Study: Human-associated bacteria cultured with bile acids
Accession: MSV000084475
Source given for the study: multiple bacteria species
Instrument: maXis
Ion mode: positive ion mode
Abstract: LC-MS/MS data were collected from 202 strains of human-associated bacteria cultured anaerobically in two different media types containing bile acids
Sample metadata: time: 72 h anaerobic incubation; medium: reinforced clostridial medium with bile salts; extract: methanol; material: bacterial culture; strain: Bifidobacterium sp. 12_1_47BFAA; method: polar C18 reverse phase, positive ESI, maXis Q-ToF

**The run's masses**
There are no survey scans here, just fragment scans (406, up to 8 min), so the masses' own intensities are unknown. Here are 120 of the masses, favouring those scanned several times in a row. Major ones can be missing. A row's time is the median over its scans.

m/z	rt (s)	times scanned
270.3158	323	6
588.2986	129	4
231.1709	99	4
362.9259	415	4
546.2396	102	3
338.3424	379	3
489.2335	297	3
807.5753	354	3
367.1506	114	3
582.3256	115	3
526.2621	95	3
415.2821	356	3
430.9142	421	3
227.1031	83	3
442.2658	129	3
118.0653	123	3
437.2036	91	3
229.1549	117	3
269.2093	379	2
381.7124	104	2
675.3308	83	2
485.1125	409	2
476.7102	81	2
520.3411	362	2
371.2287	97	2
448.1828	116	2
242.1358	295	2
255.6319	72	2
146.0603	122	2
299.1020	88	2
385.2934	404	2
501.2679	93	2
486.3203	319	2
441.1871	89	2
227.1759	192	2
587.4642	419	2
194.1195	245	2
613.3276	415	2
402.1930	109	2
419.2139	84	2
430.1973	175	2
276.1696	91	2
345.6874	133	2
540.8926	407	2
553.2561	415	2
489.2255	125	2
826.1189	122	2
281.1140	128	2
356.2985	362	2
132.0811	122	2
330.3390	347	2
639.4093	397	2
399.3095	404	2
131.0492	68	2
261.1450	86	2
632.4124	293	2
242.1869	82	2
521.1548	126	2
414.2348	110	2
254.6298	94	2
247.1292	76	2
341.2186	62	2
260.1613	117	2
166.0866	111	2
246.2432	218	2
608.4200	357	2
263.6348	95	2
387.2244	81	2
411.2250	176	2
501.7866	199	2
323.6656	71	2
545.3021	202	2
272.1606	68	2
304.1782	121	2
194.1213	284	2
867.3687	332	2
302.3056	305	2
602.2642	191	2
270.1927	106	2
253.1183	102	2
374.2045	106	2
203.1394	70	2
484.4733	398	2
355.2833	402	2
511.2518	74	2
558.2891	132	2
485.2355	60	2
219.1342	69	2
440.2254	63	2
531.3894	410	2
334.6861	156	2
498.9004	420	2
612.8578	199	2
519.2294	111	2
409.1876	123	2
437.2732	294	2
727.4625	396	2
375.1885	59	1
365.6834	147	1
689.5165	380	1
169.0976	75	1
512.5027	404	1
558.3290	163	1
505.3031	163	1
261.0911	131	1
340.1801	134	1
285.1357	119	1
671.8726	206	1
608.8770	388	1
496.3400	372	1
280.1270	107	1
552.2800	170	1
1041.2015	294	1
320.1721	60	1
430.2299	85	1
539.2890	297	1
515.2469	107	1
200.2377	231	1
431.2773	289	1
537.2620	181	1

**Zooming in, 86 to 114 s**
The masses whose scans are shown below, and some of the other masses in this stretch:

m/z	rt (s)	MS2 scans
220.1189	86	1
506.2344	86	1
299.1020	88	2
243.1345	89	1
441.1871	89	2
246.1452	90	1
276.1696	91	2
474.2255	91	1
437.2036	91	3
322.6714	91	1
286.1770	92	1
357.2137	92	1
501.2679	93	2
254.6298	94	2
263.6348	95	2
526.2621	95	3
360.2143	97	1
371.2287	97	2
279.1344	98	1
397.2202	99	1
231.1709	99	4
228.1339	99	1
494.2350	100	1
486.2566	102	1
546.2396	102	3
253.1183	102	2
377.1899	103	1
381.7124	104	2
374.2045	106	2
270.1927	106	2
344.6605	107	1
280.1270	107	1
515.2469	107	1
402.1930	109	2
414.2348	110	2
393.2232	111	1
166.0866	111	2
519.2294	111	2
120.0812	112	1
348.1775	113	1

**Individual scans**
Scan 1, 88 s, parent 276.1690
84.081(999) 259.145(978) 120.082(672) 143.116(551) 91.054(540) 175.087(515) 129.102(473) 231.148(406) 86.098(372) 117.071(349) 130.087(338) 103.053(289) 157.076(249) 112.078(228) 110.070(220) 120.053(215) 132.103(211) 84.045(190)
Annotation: Losses from the precursor: CH3NO to 231.148. Fragments with one fitting formula: 157.076 C10H9N2+, 84.081 C5H10N+. Often a marker: 84.081 (lysine or pipecolate immonium); isomers are possible.

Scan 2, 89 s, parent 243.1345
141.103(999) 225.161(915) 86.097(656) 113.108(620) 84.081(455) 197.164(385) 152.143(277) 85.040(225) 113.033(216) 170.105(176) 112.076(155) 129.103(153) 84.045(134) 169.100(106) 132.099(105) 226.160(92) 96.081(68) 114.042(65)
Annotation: Likely formula C11H18N2O4 ([M+H]+, ion C11H19N2O4+). Estimated probability 0.88.
Fragment ions: m/z 152.143 C10H18N+ (CHNO4 lost); m/z 141.103 C7H13N2O+; m/z 129.103 C6H13N2O+; m/z 113.108 C6H13N2+; m/z 112.076 C6H10NO+; m/z 96.081 C6H10N+; m/z 86.097 C5H12N+; m/z 85.040 C3H5N2O+; m/z 84.081 C5H10N+; m/z 84.045 C4H6NO+

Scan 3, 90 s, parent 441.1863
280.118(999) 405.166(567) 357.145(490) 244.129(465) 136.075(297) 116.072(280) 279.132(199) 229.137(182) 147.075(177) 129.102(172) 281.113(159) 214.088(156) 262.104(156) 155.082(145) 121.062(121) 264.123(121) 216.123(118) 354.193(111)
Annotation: Likely formula C20H28N2O9 ([M+H]+, ion C20H29N2O9+). Estimated probability 0.87. Class: Carboxylic acids and derivatives. This scan alone may not settle the call.
Possible structures for C20H28N2O9 [M+H]+ (probability): O=C(CNC(Cc1ccc(O)cc1)C(=O)N1CCCC1C(=O)O)C(O)C(O)C(O)CO (in silico): 0.06; O=C(O)C1CCCN1C(=O)C(Cc1ccc(O)cc1)NCC1(O)OC(CO)C(O)C1O (in silico): 0.05; not listed: 0.89
Fragment ions: m/z 405.166 C20H25N2O7+ (2 H2O lost); m/z 357.145 C19H21N2O5+; m/z 281.113 C13H17N2O5+; m/z 280.118 C14H18NO5+; m/z 264.123 C14H18NO4+; m/z 216.123 C10H18NO4+; m/z 155.082 C7H11N2O2+; m/z 136.075 C8H10NO+; m/z 129.102 C6H13N2O+

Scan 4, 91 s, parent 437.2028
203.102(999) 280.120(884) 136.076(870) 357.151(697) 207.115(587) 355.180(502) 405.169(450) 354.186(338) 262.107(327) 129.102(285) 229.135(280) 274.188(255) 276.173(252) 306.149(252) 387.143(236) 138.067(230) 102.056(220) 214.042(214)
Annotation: Best ion formula, uncertain: C20H29N4O7+. This scan alone may not settle the call. Estimated probability 0.75.
Fragment ions: m/z 387.143 C19H21N3O6+•; m/z 276.173 C17H24O3+•; m/z 262.107 C12H14N4O3+•; m/z 203.102 C8H15N2O4+; m/z 138.067 C6H8N3O+; m/z 136.076 C8H10NO+; m/z 129.102 C6H13N2O+

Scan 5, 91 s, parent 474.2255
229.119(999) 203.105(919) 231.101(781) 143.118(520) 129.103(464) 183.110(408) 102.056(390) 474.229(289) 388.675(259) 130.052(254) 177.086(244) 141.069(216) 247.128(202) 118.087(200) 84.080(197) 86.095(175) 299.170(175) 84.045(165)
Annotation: Fragments with one fitting formula: 143.118 C7H15N2O+, 129.103 C6H13N2O+, 102.056 C4H8NO2+, 84.080 C5H10N+, 84.045 C4H6NO+. Often a marker: 84.080 (lysine or pipecolate immonium), 84.045 (glutamate or glutamine fragment); isomers are possible.

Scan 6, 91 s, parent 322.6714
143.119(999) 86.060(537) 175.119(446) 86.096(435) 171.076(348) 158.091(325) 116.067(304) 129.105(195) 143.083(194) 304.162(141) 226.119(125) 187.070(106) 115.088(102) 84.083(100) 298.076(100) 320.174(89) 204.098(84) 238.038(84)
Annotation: Fragments with one fitting formula: 86.096 C5H12N+, 86.060 C4H8NO+. Often a marker: 86.096 (leucine or isoleucine immonium); isomers are possible.

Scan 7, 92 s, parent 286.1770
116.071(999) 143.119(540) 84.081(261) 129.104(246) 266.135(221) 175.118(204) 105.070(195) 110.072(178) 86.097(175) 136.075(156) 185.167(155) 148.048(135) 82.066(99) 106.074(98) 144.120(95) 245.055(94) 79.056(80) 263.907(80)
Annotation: Likely formula C13H23N3O4 ([M+H]+, ion C13H24N3O4+). This scan alone may not settle the call. Estimated probability 0.76.
Possible structures for C13H23N3O4 [M+H]+ (probability): CC(C)CC(N)C(=O)NCC(=O)N1CCCC1C(=O)O: 0.12; Ile-Gly-Pro, CCC(C)C(N)C(=O)NCC(=O)N1CCCC1C(=O)O: 0.09; Gly-Ile-Pro, CCC(C)C(NC(=O)CN)C(=O)N1CCCC1C(=O)O: 0.09; Gly-Leu-Pro, CC(C)CC(NC(=O)CN)C(=O)N1CCCC1C(=O)O: 0.08; Ala-Val-Pro, CC(N)C(=O)NC(C(=O)N1CCCC1C(=O)O)C(C)C: 0.05; not listed: 0.57
Fragment ions: m/z 143.119 C7H15N2O+; m/z 136.075 C8H10NO+; m/z 116.071 C5H10NO2+; m/z 110.072 C5H8N3+; m/z 105.070 C8H9+; m/z 86.097 C5H12N+; m/z 84.081 C5H10N+; m/z 82.066 C5H8N+

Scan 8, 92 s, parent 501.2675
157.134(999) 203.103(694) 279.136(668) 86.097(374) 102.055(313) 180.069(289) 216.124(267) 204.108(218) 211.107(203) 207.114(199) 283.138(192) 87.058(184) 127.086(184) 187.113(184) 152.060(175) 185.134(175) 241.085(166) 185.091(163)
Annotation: Likely formula C21H36N6O8 ([M+H]+, ion C21H37N6O8+). Estimated probability 0.92. Class: Polypeptides. This scan alone may not settle the call.
Possible structures for C21H36N6O8 [M+H]+ (probability): CC(C)CC(NC(=O)C(C)N)C(=O)NC(CC(N)=O)C(=O)N1CCCC1C(=O)NC(CO)C(=O)O (in silico): 0.06; CCC(C)C(NC(=O)C(C)N)C(=O)NC(CC(N)=O)C(=O)N1CCCC1C(=O)NC(CO)C(=O)O (in silico): 0.04; not listed: 0.90
Fragment ions: m/z 241.085 C13H11N3O2+•; m/z 216.124 C11H14N5+; m/z 211.107 C10H15N2O3+; m/z 207.114 C11H15N2O2+; m/z 187.113 C13H15O+; m/z 185.091 C6H11N5O2+•; m/z 180.069 C12H8N2+•; m/z 157.134 C8H17N2O+; m/z 127.086 C6H11N2O+; m/z 102.055 C4H8NO2+; m/z 86.097 C5H12N+

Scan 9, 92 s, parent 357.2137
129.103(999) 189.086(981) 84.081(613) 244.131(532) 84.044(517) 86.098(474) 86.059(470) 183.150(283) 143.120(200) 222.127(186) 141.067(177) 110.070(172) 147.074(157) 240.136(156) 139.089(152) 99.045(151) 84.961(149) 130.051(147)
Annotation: Best ion formula, uncertain: C16H29N4O5+. Estimated probability 0.55.
Fragment ions: m/z 240.136 C13H20O4+•; m/z 189.086 C7H13N2O4+; m/z 183.150 C10H19N2O+; m/z 129.103 C6H13N2O+; m/z 84.081 C5H10N+; m/z 84.044 C4H6NO+

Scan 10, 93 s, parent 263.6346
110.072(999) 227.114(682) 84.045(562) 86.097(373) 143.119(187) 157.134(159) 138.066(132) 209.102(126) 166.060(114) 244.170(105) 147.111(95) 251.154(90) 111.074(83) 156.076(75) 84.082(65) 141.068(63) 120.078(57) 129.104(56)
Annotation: Unassigned.

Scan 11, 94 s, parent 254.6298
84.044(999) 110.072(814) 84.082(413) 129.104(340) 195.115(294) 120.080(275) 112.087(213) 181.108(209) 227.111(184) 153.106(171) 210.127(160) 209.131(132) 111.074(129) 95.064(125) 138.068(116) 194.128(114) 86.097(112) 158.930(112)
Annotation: No annotation.

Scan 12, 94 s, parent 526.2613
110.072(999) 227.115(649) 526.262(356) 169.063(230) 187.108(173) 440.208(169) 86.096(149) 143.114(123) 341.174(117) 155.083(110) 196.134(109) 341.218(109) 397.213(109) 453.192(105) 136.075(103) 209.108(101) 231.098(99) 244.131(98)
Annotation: Likely formula C22H35N7O8 ([M+H]+, ion C22H36N7O8+). This scan alone may not settle the call. Estimated probability 0.86.
Possible structures for C22H35N7O8 [M+H]+ (probability): CCC(C)C(NC(=O)CNC(=O)C(N)CCC(=O)O)C(=O)NC(Cc1cnc[nH]1)C(=O)NC(C)C(=O)O (in silico): 0.11; CC(C)CC(NC(=O)CNC(=O)C(N)CCC(=O)O)C(=O)NC(Cc1cnc[nH]1)C(=O)NC(C)C(=O)O: 0.06; not listed: 0.83
Fragment ions: m/z 526.262 precursor; m/z 244.131 C11H14N7+; m/z 231.098 C9H15N2O5+; m/z 209.108 C14H13N2+; m/z 196.134 C11H18NO2+; m/z 187.108 C8H15N2O3+; m/z 136.075 C8H10NO+; m/z 110.072 C5H8N3+; m/z 86.096 C5H12N+

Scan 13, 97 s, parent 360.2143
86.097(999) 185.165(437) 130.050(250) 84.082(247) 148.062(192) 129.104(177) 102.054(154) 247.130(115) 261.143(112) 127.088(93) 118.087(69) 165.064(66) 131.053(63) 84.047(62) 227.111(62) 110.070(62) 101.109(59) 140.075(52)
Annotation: Best ion formula, uncertain: C16H30N3O6+. Estimated probability 0.53.
Possible structures for C16H29N3O6 [M+H]+ (probability): Ile-Val-Glu, CCC(C)C(N)C(=O)NC(C(=O)NC(CCC(=O)O)C(=O)O)C(C)C: 0.12; Leu-Val-Glu, CC(C)CC(N)C(=O)NC(C(=O)NC(CCC(=O)O)C(=O)O)C(C)C: 0.05; Val-Ile-Glu, CCC(C)C(NC(=O)C(N)C(C)C)C(=O)NC(CCC(=O)O)C(=O)O: 0.05; not listed: 0.78
Fragment ions: m/z 247.130 C10H19N2O5+; m/z 185.165 C10H21N2O+; m/z 148.062 C5H10NO4+; m/z 130.050 C5H8NO3+; m/z 118.087 C5H12NO2+; m/z 86.097 C5H12N+; m/z 84.082 C5H10N+

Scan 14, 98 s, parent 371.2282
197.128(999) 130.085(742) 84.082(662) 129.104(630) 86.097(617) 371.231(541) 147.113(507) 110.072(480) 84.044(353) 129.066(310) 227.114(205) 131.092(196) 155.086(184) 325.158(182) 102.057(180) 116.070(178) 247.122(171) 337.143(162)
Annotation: Ion formula C17H31N4O5+; adduct and structure open. This scan alone may not settle the call. Estimated probability 0.95.
Fragment ions: m/z 371.231 precursor; m/z 227.114 C9H15N4O3+; m/z 197.128 C10H17N2O2+; m/z 155.086 C12H11+; m/z 147.113 C6H15N2O2+; m/z 131.092 C4H11N4O+; m/z 129.066 C5H9N2O2+; m/z 110.072 C5H8N3+; m/z 86.097 C5H12N+; m/z 84.082 C5H10N+; m/z 84.044 C4H6NO+

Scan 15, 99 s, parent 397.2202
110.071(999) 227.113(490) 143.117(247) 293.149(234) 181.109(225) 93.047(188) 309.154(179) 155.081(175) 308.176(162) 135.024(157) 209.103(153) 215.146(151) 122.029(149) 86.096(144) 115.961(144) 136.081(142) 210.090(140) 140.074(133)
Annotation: Best ion formula, uncertain: C17H29N6O5+. This scan alone may not settle the call. Estimated probability 0.74.
Fragment ions: m/z 308.176 C17H20N6+•; m/z 293.149 C15H21N2O4+; m/z 209.103 C9H13N4O2+; m/z 181.109 C8H13N4O+; m/z 155.081 C7H11N2O2+; m/z 143.117 C7H15N2O+; m/z 110.071 C5H8N3+; m/z 86.096 C5H12N+

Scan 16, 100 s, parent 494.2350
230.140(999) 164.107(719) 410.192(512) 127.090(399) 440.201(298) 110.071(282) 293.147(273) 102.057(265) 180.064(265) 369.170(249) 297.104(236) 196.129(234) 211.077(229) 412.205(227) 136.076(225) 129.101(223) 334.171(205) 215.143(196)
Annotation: Likely formula C20H35N3O11 ([M+H]+, ion C20H36N3O11+). This scan alone may not settle the call. Estimated probability 0.71.
Fragment ions: m/z 410.192 C19H28N3O7+; m/z 230.140 C11H20NO4+; m/z 215.143 C15H19O+; m/z 196.129 C6H18N3O4+; m/z 164.107 C10H14NO+; m/z 136.076 C8H10NO+; m/z 110.071 C5H8N3+

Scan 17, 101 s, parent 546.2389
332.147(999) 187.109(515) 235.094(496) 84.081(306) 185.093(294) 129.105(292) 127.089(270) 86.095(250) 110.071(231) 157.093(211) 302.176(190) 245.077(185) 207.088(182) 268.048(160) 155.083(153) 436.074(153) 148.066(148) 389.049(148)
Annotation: Best ion formula, uncertain: C22H36N5O11+. This scan alone may not settle the call. Estimated probability 0.78.
Fragment ions: m/z 302.176 C18H24NO3+; m/z 268.048 C14H8N2O4+•; m/z 245.077 C9H13N2O6+; m/z 235.094 C8H15N2O6+; m/z 207.088 C9H11N4O2+; m/z 185.093 C8H13N2O3+; m/z 110.071 C5H8N3+; m/z 84.081 C5H10N+

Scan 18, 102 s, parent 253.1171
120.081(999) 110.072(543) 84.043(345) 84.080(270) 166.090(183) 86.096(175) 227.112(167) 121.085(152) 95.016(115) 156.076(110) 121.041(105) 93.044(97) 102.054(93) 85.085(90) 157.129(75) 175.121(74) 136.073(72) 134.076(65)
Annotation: Fragments with one fitting formula: 120.081 C8H10N+, 110.072 C5H8N3+, 86.096 C5H12N+. Often a marker: 120.081 (phenylalanine immonium), 110.072 (histidine immonium), 86.096 (leucine or isoleucine immonium); isomers are possible.

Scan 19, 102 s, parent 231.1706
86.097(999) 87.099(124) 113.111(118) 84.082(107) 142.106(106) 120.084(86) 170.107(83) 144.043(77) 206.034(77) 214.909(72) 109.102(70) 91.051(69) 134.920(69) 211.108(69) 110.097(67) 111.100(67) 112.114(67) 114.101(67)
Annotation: Best ion formula, uncertain: C11H23N2O3+. Estimated probability 0.77. Class: Carboxylic acids and derivatives.
Fragment ions: m/z 110.097 C7H12N+; m/z 91.051 C2H7N2O2+; m/z 86.097 C5H12N+

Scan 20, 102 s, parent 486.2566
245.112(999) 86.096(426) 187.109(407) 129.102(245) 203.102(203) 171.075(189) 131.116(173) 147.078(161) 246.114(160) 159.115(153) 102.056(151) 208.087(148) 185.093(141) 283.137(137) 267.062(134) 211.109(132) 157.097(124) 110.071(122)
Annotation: Best ion formula, uncertain: C21H36N5O8+. This scan alone may not settle the call. Estimated probability 0.76.
Fragment ions: m/z 267.062 C11H11N2O6+; m/z 245.112 C8H15N5O4+•; m/z 211.109 C10H15N2O3+; m/z 208.087 C13H10N3+; m/z 185.093 C8H13N2O3+; m/z 171.075 C5H9N5O2+•; m/z 157.097 C7H13N2O2+; m/z 147.078 C5H11N2O3+; m/z 129.102 C6H13N2O+; m/z 110.071 C5H8N3+; m/z 86.096 C5H12N+

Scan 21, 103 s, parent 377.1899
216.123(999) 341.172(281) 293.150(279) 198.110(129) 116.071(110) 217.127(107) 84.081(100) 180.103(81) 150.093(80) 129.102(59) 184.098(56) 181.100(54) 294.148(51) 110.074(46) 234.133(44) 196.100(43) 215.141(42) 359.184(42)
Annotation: Fragments with one fitting formula: 129.102 C6H13N2O+, 84.081 C5H10N+.

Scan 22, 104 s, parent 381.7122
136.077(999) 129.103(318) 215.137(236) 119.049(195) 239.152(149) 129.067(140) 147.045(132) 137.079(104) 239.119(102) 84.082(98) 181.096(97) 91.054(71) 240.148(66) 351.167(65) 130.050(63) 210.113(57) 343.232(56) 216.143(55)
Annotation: Fragments with one fitting formula: 130.050 C5H8NO3+, 129.103 C6H13N2O+, 91.054 C7H7+.

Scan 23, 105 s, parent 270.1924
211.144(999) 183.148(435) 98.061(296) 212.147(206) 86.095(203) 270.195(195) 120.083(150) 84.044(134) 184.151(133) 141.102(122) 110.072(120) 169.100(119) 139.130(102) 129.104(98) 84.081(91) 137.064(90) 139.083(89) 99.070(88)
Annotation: Likely formula C12H23N5O2 ([M+H]+, ion C12H24N5O2+). Estimated probability 0.74.
Possible structures for C12H23N5O2 [M+H]+ (probability): cyclo(L-Leu-Arg), CC(C)CC1NC(=O)C(CCCNC(=N)N)NC1=O: 0.39; CCC(C)C1NC(=O)C(CCCNC(=N)N)NC1=O (in silico): 0.05; not listed: 0.56
Fragment ions: m/z 270.195 precursor; m/z 211.144 C11H19N2O2+ (CH5N3 lost); m/z 141.102 C7H13N2O+; m/z 110.072 C5H8N3+; m/z 98.061 C5H8NO+; m/z 84.081 C5H10N+; m/z 84.044 C4H6NO+

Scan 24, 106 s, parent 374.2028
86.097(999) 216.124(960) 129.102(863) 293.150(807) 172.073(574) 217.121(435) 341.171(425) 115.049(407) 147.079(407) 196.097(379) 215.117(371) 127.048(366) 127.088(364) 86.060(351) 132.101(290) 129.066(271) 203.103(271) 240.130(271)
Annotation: Fragments with one fitting formula: 129.102 C6H13N2O+, 129.066 C5H9N2O2+, 86.097 C5H12N+, 86.060 C4H8NO+. Often a marker: 86.097 (leucine or isoleucine immonium); isomers are possible.

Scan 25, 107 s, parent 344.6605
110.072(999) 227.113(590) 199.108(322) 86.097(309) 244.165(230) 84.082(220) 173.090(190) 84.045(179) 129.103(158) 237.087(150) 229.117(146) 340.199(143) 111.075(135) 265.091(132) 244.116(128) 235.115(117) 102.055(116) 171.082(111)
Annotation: Fragments with one fitting formula: 129.103 C6H13N2O+, 110.072 C5H8N3+, 102.055 C4H8NO2+, 86.097 C5H12N+. Often a marker: 110.072 (histidine immonium), 86.097 (leucine or isoleucine immonium); isomers are possible.

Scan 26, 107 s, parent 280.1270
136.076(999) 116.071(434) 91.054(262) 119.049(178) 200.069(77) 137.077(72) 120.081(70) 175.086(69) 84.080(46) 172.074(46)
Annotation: Fragments with one fitting formula: 136.076 C8H10NO+, 120.081 C8H10N+, 116.071 C5H10NO2+, 91.054 C7H7+. Often a marker: 136.076 (tyrosine immonium), 91.054 (benzyl or tropylium); isomers are possible.

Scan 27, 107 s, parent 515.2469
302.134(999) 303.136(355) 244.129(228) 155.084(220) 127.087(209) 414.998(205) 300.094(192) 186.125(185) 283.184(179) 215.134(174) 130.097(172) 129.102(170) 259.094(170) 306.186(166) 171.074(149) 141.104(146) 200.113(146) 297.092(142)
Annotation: Likely formula C21H34N6O9 ([M+H]+, ion C21H35N6O9+). Estimated probability 0.93. Class: Carboxylic acids and derivatives. This scan alone may not settle the call.
Possible structures for C21H34N6O9 [M+H]+ (probability): CC(C)C(NC(=O)C(N)CC(N)=O)C(=O)N1CCCC1C(=O)NCC(=O)NC(CCC(=O)O)C(=O)O (in silico): 0.19; not listed: 0.81
Fragment ions: m/z 302.134 C12H20N3O6+; m/z 300.094 C10H14N5O6+; m/z 297.092 C9H17N2O9+; m/z 259.094 C11H11N6O2+; m/z 244.129 C10H18N3O4+; m/z 129.102 C6H13N2O+; m/z 127.087 C6H11N2O+

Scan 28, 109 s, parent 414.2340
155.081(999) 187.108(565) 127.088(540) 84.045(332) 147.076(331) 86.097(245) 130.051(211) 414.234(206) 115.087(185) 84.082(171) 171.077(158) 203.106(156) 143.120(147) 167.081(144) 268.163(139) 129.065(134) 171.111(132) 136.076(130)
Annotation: Best ion formula, uncertain: C18H32N5O6+. This scan alone may not settle the call. Estimated probability 0.71.
Possible structures for C18H31N5O6 [M+H]+ (probability): CC(C)CC(NC(=O)CNC(=O)C1CCCN1)C(=O)NC(CCC(N)=O)C(=O)O: 0.14; not listed: 0.86
Fragment ions: m/z 414.234 precursor; m/z 203.106 C11H13N3O+•; m/z 187.108 C8H15N2O3+; m/z 171.077 C7H11N2O3+; m/z 167.081 C6H9N5O+•; m/z 155.081 C7H11N2O2+; m/z 147.076 C5H11N2O3+; m/z 136.076 C8H10NO+; m/z 130.051 C5H8NO3+; m/z 129.065 C5H9N2O2+; m/z 115.087 C5H11N2O+; m/z 86.097 C5H12N+; m/z 84.045 C4H6NO+

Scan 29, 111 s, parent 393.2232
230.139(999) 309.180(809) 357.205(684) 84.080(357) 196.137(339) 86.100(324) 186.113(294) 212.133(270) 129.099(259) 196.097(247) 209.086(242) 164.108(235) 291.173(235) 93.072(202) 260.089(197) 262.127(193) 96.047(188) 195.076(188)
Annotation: Best ion formula, uncertain: C17H33N2O8+.

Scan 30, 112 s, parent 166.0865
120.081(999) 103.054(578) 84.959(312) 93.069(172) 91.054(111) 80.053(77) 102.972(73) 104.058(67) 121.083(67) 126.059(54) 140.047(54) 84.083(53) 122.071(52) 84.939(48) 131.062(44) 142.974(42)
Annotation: Likely formula C9H11NO2 ([M+H]+, ion C9H12NO2+). Estimated probability 0.88.
Possible structures for C9H11NO2 [M+H]+ (probability): Phenylalanine, NC(Cc1ccccc1)C(=O)O: 0.17; not listed: 0.83
Fragment ions: m/z 120.081 C8H10N+ (CH2O2 lost); m/z 103.054 C8H7+ (CH5NO2 lost); m/z 93.069 C7H9+ (C2H3NO2 lost); m/z 91.054 C7H7+ (C2H5NO2 lost)

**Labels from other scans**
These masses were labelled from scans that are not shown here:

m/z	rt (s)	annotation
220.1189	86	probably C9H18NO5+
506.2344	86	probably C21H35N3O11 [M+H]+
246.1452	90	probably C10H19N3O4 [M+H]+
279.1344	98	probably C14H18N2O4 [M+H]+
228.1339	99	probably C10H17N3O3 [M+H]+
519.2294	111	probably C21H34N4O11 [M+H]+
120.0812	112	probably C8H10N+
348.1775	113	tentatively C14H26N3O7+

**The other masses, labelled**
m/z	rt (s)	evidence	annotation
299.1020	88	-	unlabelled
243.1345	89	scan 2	probably C11H18N2O4 [M+H]+
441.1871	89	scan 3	probably C20H28N2O9 [M+H]+
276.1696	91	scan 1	unlabelled
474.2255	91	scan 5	unlabelled
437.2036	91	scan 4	tentatively C20H29N4O7+
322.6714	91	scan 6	unlabelled
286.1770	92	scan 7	probably C13H23N3O4 [M+H]+
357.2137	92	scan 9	tentatively C16H29N4O5+
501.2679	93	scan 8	probably C21H36N6O8 [M+H]+
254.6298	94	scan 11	unlabelled
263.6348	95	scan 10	unlabelled
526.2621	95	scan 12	probably C22H35N7O8 [M+H]+
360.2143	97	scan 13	tentatively C16H30N3O6+
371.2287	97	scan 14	probably C17H31N4O5+
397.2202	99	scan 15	tentatively C17H29N6O5+
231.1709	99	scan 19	tentatively C11H23N2O3+
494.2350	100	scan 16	probably C20H35N3O11 [M+H]+
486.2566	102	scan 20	tentatively C21H36N5O8+
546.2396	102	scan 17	tentatively C22H36N5O11+
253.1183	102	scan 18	unlabelled
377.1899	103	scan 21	unlabelled
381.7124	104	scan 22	unlabelled
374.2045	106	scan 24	unlabelled
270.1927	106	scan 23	probably C12H23N5O2 [M+H]+
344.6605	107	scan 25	unlabelled
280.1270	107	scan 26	unlabelled
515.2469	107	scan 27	probably C21H34N6O9 [M+H]+
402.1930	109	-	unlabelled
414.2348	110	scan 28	tentatively C18H32N5O6+
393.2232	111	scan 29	tentatively C17H33N2O8+
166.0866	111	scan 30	probably C9H11NO2 [M+H]+